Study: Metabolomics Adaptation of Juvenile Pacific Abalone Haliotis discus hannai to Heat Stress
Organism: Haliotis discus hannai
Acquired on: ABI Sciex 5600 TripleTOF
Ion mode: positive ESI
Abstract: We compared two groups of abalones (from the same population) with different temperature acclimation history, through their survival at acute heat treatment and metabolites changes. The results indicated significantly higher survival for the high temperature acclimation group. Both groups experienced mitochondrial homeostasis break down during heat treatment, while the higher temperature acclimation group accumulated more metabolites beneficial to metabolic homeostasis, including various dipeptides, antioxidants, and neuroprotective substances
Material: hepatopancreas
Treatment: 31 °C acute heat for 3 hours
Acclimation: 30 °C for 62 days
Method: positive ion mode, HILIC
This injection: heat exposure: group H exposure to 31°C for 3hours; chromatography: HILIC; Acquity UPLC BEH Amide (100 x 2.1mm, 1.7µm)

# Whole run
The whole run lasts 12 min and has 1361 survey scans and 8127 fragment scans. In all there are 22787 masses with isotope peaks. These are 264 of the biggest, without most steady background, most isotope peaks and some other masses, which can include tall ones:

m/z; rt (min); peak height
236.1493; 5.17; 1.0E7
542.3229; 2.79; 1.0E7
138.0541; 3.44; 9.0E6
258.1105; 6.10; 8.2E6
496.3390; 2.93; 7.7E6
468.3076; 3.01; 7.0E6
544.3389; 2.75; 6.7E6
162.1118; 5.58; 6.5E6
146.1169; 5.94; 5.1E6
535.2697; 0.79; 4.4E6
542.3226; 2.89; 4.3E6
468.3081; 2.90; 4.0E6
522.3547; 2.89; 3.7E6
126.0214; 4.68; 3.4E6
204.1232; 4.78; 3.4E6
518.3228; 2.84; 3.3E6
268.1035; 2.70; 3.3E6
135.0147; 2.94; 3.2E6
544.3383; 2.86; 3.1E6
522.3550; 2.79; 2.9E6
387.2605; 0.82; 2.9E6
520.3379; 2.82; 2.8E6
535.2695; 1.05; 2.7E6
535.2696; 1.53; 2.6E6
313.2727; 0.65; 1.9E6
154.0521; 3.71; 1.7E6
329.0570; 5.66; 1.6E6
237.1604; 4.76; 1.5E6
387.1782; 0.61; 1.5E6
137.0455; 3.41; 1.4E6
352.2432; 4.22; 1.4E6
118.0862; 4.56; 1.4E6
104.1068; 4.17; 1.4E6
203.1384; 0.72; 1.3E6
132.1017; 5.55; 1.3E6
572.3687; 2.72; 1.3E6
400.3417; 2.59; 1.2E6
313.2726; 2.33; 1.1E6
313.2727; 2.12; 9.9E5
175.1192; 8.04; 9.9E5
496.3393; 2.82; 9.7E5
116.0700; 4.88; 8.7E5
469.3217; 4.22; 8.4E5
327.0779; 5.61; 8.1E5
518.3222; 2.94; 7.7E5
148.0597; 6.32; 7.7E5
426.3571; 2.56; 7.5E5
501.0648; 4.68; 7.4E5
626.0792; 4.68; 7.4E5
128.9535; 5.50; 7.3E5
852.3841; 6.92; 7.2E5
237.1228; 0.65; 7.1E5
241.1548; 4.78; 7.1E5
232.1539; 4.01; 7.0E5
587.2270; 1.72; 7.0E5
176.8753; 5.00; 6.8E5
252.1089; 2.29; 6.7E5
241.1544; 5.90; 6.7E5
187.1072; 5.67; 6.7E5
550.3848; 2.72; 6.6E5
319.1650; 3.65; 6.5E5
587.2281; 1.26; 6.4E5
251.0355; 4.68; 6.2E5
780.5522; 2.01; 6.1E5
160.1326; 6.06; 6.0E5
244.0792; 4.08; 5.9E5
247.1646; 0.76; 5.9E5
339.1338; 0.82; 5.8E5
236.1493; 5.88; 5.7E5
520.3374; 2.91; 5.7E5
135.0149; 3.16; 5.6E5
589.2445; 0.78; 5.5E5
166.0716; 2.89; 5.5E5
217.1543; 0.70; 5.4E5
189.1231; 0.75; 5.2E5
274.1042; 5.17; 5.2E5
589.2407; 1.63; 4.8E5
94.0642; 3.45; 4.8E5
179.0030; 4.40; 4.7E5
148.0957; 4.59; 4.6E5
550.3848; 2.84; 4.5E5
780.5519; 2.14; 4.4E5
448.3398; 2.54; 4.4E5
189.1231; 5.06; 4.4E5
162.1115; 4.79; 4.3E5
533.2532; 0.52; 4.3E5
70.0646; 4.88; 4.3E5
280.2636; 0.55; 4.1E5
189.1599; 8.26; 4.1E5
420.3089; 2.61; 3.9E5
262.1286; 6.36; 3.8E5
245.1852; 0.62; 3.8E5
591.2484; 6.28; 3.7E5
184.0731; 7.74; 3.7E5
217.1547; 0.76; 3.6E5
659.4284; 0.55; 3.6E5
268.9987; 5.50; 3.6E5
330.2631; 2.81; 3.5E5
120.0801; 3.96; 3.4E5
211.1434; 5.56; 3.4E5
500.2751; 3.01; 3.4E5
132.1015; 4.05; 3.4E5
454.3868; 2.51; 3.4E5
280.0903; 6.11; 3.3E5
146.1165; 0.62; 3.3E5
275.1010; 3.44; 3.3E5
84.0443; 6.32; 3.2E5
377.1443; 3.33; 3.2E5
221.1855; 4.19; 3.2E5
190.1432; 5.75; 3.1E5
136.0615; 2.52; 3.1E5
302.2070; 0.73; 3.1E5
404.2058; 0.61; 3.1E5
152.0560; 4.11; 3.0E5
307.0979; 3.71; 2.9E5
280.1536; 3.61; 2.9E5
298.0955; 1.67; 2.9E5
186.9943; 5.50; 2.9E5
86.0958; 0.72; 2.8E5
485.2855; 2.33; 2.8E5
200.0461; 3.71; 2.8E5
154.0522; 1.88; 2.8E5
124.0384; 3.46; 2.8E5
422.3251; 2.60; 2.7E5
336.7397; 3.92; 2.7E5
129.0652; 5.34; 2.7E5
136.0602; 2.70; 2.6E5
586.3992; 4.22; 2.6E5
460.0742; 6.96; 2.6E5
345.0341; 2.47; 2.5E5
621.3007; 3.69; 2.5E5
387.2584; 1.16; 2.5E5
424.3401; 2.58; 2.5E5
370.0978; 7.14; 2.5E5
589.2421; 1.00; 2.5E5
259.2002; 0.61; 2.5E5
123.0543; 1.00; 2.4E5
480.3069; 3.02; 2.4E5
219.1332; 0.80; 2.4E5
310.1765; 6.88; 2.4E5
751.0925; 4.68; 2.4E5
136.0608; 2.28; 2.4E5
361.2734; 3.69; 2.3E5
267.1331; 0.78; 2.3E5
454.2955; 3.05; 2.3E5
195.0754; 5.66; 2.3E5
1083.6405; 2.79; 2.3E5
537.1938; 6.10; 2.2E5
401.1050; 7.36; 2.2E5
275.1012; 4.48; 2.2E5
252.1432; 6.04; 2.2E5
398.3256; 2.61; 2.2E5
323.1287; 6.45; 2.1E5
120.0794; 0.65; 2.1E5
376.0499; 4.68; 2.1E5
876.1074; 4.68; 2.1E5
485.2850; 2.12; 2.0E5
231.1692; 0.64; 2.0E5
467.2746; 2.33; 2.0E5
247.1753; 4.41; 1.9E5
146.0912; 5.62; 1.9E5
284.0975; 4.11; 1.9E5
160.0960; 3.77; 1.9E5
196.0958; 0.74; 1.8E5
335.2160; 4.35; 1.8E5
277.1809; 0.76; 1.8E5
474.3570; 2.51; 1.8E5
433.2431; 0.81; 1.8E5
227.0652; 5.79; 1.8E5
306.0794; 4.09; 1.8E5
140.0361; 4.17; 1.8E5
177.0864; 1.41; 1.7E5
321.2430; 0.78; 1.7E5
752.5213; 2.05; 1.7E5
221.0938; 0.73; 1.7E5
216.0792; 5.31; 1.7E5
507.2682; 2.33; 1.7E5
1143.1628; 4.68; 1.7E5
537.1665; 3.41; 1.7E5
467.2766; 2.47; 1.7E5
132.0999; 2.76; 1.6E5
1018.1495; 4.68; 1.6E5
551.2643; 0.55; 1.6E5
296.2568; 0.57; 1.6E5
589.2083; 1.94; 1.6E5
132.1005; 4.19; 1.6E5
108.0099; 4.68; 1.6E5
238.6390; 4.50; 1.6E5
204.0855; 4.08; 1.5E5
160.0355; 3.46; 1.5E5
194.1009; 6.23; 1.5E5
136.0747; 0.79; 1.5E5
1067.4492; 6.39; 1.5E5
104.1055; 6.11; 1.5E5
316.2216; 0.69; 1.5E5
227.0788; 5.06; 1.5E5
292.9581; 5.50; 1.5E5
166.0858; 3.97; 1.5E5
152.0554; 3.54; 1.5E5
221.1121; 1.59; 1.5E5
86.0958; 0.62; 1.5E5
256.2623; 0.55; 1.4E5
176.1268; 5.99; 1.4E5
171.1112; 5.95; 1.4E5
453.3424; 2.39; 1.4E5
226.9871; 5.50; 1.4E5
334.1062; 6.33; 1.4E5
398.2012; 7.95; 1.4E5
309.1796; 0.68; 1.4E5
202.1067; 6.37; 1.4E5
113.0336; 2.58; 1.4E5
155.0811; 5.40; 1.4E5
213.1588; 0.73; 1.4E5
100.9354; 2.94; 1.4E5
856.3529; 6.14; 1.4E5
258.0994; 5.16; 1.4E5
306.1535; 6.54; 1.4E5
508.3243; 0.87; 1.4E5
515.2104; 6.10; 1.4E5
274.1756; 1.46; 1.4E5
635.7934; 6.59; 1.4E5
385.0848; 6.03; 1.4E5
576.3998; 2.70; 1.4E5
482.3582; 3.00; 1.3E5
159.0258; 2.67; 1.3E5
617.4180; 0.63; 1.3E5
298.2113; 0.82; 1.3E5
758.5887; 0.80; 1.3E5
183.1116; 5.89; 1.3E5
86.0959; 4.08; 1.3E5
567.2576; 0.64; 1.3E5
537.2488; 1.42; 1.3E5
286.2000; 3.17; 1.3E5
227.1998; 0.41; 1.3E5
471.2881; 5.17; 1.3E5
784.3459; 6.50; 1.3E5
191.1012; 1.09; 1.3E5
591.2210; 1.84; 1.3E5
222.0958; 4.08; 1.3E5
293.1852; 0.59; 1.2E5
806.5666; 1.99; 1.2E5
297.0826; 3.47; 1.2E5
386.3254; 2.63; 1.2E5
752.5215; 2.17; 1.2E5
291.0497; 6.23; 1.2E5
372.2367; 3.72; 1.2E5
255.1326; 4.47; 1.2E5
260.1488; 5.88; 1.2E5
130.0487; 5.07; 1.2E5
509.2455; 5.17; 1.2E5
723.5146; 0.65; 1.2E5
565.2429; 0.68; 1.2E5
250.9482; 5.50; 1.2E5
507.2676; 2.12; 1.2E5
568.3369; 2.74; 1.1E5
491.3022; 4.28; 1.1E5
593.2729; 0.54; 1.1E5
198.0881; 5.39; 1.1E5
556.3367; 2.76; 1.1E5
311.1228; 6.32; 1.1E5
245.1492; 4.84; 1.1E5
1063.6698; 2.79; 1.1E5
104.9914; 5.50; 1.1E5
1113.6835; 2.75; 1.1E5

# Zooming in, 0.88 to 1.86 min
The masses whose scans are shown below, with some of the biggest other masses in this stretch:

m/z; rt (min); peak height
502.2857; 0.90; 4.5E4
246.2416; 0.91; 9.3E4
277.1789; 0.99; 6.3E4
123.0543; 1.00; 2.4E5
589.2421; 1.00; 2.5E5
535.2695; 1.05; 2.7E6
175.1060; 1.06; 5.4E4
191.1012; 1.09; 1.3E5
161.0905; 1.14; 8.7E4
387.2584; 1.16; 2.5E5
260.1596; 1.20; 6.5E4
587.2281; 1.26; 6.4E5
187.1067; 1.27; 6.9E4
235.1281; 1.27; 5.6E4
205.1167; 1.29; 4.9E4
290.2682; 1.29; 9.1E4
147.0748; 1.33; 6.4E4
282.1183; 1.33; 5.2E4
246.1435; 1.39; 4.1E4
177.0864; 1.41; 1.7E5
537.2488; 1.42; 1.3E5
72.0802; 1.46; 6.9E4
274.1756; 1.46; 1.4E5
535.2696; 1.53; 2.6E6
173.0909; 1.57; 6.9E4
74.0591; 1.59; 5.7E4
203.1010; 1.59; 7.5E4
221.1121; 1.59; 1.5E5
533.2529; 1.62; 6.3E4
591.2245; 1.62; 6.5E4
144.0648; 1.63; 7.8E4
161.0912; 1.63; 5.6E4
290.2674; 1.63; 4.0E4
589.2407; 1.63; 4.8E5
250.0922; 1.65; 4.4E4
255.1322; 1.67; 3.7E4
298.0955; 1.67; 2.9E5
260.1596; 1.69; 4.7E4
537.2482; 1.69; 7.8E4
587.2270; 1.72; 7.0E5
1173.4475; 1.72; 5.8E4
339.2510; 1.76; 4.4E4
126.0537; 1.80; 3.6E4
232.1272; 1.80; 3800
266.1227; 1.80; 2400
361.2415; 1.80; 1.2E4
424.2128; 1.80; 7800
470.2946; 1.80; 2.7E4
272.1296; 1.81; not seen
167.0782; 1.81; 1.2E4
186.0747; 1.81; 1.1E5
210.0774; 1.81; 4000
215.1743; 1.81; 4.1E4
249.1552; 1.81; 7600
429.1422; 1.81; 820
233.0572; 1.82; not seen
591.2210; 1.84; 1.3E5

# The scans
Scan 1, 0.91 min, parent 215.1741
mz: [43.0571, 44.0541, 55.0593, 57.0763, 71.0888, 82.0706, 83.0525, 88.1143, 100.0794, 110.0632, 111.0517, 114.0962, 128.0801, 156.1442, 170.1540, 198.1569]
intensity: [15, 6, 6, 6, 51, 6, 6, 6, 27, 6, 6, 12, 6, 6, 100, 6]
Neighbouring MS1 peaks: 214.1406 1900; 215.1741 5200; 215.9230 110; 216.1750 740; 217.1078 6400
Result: Tentative composition C11H23N2O2+. This ion alone may not settle the call. Some main peaks are unassigned, so the spectrum may be mixed.

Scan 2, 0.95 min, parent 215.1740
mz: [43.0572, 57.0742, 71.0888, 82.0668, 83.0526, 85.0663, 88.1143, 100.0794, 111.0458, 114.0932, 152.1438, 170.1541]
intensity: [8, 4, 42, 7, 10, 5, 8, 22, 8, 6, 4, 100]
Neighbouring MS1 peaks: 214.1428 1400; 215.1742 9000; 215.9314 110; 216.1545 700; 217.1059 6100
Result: Tentative composition C11H23N2O2+. This ion alone may not settle the call. Estimated probability 0.78.
Peaks: 82.0668 C5H8N+ | 85.0663 C5H9O+ | 88.1143 C5H14N+ | 111.0458 C6H7O2+ | 114.0932 C6H12NO+ | 152.1438 C10H18N+ | 170.1541 C10H20NO+

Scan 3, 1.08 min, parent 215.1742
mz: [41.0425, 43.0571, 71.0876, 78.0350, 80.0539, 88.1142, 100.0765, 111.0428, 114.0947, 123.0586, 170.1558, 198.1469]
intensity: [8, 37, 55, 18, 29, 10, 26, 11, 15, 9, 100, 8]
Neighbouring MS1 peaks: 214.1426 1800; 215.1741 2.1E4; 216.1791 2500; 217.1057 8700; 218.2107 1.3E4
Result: Tentative composition C11H23N2O2+. This ion alone may not settle the call. Estimated probability 0.74.
Peaks: 71.0876 C5H11+ | 78.0350 C5H4N+ | 88.1142 C5H14N+ | 100.0765 C5H10NO+ | 170.1558 C10H20NO+

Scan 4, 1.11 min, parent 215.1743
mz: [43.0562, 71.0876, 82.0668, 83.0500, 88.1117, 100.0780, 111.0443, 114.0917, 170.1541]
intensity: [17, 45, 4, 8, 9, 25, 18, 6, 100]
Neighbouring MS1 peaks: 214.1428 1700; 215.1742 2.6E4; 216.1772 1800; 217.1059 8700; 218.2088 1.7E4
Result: [M+H]+ of C11H22N2O2; a weak lead is N'-pentylhexanediamide, CCCCCNC(=O)CCCCC(N)=O or something close to it. Estimated probability 0.52. Class: Fatty Acyls.
Possible structures for C11H22N2O2 [M+H]+ (probability): N'-pentylhexanediamide, CCCCCNC(=O)CCCCC(N)=O: 0.44 | none of these: 0.56
Peaks: 71.0876 C5H11+ | 82.0668 C5H8N+ | 83.0500 C5H7O+ | 88.1117 C5H14N+ | 100.0780 C5H10NO+ | 111.0443 C6H7O2+ | 114.0917 C6H12NO+ | 170.1541 C10H20NO+

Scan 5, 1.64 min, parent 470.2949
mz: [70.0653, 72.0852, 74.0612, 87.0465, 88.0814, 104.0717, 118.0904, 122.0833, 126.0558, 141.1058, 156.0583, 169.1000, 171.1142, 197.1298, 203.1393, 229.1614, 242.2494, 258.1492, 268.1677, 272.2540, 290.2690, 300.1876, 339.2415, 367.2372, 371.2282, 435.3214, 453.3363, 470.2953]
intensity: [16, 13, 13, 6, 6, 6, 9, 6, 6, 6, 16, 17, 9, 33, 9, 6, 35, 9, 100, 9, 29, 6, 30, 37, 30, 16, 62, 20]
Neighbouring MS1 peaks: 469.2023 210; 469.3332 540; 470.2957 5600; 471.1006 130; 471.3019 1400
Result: Tentative composition C22H40N5O6+. Estimated probability 0.51.
Peaks: 70.0653 C4H8N+ | 74.0612 C3H8NO+ | 104.0717 C4H10NO2+ | 122.0833 C4H12NO3+ | 126.0558 C6H8NO2+ | 169.1000 C8H13N2O2+ | 171.1142 C8H15N2O2+ | 197.1298 C10H17N2O2+ | 229.1614 C16H21O+ | 242.2494 C15H32NO+ | 268.1677 C13H22N3O3+ | 290.2690 C16H36NO3+ | 300.1876 C9H26N5O6+ | 339.2415 C17H31N4O3+ | 367.2372 C18H31N4O4+

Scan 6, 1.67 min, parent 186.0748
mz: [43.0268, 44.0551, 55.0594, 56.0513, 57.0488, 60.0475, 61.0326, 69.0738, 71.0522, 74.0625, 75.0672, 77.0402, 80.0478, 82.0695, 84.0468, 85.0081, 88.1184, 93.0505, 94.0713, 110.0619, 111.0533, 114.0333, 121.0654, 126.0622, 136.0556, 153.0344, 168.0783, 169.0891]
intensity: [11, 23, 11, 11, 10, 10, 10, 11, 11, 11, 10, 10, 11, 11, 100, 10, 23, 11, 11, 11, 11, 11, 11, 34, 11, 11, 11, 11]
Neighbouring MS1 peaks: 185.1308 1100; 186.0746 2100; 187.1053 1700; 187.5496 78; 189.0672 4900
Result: Tentative composition C8H12NO4+. This ion alone may not settle the call. Some main peaks are unassigned, so the spectrum may be mixed.

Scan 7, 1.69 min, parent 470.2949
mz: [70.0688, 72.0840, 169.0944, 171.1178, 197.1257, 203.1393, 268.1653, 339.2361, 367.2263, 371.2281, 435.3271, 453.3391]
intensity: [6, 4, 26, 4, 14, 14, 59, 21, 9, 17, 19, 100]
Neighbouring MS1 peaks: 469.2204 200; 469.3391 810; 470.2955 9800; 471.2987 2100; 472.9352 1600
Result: Tentative composition C22H40N5O6+.

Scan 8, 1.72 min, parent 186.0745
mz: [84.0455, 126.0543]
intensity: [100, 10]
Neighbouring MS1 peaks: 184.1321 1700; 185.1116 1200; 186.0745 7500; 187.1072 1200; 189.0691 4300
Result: Tentative composition C8H12NO4+. This ion alone may not settle the call. Estimated probability 0.53.
Peaks: 84.0455 C4H6NO+

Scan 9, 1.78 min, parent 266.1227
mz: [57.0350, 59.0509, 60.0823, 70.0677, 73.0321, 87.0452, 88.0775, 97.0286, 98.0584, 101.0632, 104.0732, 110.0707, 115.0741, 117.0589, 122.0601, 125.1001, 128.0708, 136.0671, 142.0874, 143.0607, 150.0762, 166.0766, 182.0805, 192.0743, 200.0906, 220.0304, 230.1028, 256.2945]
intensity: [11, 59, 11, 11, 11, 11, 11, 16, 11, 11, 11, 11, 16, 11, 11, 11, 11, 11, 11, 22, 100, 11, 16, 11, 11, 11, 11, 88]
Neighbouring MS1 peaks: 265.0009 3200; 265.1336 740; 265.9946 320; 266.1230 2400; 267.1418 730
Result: Tentative composition C11H16N5O3+. The call may need more than this one scan. Estimated probability 0.58.
Possible structures for C11H15N5O3 [M+H]+ (probability): N6-Methyl-deoxyadenosine, CNc1ncnc2c1ncn2C1CC(O)C(CO)O1: 0.12 | none of these: 0.88
Peaks: 57.0350 C3H5O+ | 59.0509 C3H7O+ | 60.0823 C3H10N+ | 87.0452 C4H7O2+ | 88.0775 C4H10NO+ | 97.0286 C5H5O2+ | 110.0707 C5H8N3+ | 122.0601 C7H8NO+ | 128.0708 C6H10NO2+ | 142.0874 C7H12NO2+ | 143.0607 C9H7N2+

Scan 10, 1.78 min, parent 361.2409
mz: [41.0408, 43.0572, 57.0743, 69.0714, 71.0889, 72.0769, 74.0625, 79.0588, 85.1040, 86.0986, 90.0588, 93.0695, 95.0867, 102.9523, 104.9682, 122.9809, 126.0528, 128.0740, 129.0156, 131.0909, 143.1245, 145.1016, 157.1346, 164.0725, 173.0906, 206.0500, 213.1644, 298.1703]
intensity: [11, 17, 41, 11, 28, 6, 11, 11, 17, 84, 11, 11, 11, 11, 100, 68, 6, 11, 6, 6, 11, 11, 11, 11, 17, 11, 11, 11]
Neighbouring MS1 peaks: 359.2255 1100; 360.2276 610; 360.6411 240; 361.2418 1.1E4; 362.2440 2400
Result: Low-mass fragments fit 95.0867 C7H11+, 86.0986 C5H12N+, 69.0714 C5H9+. Often a marker: 86.0986 (leucine or isoleucine immonium); isomers are possible.

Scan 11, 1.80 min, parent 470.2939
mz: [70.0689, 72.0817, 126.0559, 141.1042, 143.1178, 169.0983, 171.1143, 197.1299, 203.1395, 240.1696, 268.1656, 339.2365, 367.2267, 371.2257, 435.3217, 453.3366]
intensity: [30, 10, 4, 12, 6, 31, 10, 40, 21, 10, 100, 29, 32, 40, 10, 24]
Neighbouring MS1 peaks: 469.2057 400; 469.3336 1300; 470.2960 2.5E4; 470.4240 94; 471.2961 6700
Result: Tentative composition C22H40N5O6+. Estimated probability 0.51.
Peaks: 72.0817 C4H10N+ | 126.0559 C6H8NO2+ | 141.1042 C7H13N2O+ | 169.0983 C8H13N2O2+ | 171.1143 C8H15N2O2+ | 197.1299 C10H17N2O2+ | 240.1696 C7H22N5O4+ | 367.2267 C19H31N2O5+

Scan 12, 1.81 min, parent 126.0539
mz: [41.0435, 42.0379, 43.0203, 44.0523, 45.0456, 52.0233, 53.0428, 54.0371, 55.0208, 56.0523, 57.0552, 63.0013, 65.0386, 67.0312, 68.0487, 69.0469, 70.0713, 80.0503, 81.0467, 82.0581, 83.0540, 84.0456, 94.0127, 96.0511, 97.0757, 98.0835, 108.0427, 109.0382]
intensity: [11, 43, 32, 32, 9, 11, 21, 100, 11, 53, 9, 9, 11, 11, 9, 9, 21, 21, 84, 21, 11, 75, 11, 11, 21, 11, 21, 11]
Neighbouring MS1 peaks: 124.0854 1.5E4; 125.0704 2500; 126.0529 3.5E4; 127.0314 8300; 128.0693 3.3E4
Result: Tentative composition C6H8NO2+. The call may need more than this one scan. Some main peaks are unassigned, so the spectrum may be mixed.

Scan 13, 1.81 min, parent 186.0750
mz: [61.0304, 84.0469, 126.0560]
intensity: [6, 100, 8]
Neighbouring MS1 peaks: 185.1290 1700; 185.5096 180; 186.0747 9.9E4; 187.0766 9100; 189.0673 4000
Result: Tentative composition C8H12NO4+. The call may need more than this one scan. Some main peaks are unassigned, so the spectrum may be mixed.

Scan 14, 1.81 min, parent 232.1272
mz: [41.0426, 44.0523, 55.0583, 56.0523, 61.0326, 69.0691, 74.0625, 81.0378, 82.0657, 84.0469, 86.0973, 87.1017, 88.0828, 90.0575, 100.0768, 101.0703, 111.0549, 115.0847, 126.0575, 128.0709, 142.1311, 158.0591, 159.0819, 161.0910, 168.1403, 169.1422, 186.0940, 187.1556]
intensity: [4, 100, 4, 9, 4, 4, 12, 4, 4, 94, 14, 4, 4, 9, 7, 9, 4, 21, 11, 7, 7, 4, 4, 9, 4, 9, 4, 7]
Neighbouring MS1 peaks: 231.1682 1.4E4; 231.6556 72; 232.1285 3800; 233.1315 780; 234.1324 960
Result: Low-mass fragments fit 101.0703 C4H9N2O+.

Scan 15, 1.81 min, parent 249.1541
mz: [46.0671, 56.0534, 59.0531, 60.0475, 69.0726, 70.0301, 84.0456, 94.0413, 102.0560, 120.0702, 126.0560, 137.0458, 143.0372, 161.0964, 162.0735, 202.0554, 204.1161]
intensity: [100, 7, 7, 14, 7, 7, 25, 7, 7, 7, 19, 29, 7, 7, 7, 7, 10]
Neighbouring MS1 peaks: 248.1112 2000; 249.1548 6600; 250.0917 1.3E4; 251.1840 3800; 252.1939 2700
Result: Low-mass fragments fit 46.0671 C2H8N+.

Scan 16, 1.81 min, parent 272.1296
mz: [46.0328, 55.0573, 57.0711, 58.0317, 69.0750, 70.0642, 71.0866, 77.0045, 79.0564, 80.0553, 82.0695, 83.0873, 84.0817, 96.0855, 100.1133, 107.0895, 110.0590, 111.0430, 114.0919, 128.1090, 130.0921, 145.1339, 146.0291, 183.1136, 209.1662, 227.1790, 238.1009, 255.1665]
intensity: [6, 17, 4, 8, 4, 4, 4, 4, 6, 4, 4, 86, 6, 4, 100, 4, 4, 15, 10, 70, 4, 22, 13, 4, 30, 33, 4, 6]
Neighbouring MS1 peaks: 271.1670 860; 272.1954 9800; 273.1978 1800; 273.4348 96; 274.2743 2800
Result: Low-mass fragments fit 100.1133 C6H14N+, 84.0817 C5H10N+, 83.0873 C6H11+, 79.0564 C6H7+.

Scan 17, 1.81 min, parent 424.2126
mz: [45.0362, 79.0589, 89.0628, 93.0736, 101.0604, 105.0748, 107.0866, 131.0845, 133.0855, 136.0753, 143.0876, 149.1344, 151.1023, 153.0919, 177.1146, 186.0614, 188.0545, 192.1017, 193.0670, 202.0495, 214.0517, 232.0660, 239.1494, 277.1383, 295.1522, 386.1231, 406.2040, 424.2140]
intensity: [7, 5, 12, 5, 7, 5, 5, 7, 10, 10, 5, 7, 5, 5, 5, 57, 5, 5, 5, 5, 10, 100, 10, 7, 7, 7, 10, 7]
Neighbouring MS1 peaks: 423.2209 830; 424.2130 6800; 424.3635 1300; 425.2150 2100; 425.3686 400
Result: Tentative formulas, best first: C22H34NO5S+, score 0.58. If right, neutral C22H33NO5S, [M+H]+. If C22H34NO5S+: peaks explained: 406.2040 C22H32NO4S+, 295.1522 C20H23S+, 239.1494 C14H23OS+, 232.0660 C9H14NO4S+, 214.0517 C12H8NO3+, 193.0670 C14H9O+, 192.1017 C11H14NO2+, 188.0545 C11H10NS+, 186.0614 C8H12NO2S+, 153.0919 C9H13O2+, 149.1344 C11H17+, 143.0876 C11H11+, 136.0753 C8H10NO+, 107.0866 C8H11+, 105.0748 C5H13S+, 101.0604 C5H9O2+.

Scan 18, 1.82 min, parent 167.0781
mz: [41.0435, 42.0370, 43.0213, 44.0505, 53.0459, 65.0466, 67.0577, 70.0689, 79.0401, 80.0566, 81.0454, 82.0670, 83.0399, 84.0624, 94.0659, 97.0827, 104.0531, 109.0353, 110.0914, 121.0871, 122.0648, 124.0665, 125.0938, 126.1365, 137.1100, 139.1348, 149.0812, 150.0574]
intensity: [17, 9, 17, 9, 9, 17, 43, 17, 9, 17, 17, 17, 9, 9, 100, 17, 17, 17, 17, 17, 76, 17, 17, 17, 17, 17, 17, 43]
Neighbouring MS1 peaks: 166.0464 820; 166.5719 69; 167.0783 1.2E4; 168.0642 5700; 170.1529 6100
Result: Low-mass fragments fit 121.0871 C5H13O3+, 44.0505 C2H6N+.

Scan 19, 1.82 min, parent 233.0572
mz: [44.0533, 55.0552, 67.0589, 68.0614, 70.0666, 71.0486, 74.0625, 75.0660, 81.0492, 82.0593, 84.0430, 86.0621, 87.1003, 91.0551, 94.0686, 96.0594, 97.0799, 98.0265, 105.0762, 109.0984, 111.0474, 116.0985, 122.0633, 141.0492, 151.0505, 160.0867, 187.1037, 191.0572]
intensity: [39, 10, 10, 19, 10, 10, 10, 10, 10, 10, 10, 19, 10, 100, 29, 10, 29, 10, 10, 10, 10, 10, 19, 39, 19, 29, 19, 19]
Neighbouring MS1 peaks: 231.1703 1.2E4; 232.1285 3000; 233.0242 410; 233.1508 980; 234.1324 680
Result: Low-mass fragments fit 91.0551 C7H7+, 86.0621 C4H8NO+, 55.0552 C4H7+. Often a marker: 91.0551 (benzyl or tropylium); isomers are possible.

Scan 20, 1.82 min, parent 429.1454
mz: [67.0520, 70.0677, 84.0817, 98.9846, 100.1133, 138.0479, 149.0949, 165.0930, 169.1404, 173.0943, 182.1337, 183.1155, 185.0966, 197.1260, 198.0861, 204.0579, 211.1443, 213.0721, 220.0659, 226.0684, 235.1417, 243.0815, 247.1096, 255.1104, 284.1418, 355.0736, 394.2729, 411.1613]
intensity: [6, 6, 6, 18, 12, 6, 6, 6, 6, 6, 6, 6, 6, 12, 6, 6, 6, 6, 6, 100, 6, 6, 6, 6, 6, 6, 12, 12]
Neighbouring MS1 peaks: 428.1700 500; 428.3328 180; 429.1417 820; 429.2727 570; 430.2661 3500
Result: Neutral losses: C8H13NO5 to 226.0684. Low-mass fragments fit 100.1133 C6H14N+, 84.0817 C5H10N+.

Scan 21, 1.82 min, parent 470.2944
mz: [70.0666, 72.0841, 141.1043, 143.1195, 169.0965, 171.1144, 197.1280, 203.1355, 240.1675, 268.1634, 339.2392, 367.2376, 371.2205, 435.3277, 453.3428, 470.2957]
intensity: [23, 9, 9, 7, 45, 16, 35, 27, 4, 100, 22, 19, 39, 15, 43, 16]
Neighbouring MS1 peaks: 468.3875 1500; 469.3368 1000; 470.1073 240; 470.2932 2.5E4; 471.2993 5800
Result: Tentative composition C22H40N5O6+. Estimated probability 0.51.
Peaks: 70.0666 C4H8N+ | 141.1043 C7H13N2O+ | 143.1195 C7H15N2O+ | 171.1144 C8H15N2O2+ | 240.1675 C7H22N5O4+ | 268.1634 C8H22N5O5+ | 367.2376 C18H31N4O4+ | 371.2205 C18H31N2O6+ | 470.2957 precursor

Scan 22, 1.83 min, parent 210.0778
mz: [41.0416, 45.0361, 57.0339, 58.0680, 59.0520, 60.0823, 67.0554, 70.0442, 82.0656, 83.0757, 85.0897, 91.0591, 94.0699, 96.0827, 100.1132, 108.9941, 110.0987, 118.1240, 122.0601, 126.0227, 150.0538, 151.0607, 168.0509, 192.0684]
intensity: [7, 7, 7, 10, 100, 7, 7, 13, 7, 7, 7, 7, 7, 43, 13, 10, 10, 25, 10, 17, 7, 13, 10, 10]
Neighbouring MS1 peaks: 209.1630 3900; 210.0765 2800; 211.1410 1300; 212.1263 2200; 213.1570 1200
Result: Neutral losses: H2O to 192.0684. Low-mass fragments fit 110.0987 C7H12N+, 96.0827 C6H10N+, 67.0554 C5H7+, 57.0339 C3H5O+.

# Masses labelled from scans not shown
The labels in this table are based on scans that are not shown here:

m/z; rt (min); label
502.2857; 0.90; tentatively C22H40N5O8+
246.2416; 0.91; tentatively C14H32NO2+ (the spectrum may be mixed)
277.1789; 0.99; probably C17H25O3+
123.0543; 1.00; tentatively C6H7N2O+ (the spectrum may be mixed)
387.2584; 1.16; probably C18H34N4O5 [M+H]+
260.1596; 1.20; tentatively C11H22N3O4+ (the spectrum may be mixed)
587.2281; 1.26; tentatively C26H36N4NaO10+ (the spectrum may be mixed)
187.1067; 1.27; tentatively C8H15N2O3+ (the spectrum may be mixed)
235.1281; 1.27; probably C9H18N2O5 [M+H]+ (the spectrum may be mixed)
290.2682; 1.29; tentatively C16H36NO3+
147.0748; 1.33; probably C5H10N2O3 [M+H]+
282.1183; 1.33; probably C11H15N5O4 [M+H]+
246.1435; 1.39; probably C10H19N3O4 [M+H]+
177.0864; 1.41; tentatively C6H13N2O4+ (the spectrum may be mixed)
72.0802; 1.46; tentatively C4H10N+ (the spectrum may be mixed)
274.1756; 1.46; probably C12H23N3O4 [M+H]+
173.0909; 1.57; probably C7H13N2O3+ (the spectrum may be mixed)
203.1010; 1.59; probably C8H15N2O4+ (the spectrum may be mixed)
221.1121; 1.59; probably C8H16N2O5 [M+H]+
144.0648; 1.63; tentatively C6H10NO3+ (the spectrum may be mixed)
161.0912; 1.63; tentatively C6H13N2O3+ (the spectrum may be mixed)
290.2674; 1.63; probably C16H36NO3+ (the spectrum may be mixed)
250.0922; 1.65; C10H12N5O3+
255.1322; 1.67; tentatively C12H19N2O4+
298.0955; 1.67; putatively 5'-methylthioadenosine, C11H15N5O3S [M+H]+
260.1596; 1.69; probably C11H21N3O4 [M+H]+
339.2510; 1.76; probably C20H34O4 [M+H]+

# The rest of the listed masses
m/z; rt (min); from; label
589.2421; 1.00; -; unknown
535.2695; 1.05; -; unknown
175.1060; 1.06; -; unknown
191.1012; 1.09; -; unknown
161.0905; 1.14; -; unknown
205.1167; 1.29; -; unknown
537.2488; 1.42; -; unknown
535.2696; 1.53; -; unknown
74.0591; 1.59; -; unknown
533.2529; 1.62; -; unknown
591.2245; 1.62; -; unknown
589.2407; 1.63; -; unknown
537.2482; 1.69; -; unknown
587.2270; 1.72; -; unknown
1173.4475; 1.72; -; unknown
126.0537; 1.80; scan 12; tentatively C6H8NO2+ (the spectrum may be mixed)
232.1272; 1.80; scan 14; unknown
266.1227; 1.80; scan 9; tentatively C11H16N5O3+
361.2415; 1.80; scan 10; unknown
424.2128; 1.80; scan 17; unknown
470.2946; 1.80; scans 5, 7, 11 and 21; tentatively C22H40N5O6+
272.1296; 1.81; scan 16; unknown
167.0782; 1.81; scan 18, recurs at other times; unknown (perhaps background, or a peak's tail)
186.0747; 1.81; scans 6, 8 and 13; tentatively C8H12NO4+ (the spectrum may be mixed)
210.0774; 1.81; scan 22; unknown
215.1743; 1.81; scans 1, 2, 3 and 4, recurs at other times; tentatively N'-pentylhexanediamide or an isomer, C11H22N2O2 [M+H]+ (perhaps background, or a peak's tail)
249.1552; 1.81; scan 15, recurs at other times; unknown (perhaps background, or a peak's tail)
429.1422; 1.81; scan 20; unknown
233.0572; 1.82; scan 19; unknown
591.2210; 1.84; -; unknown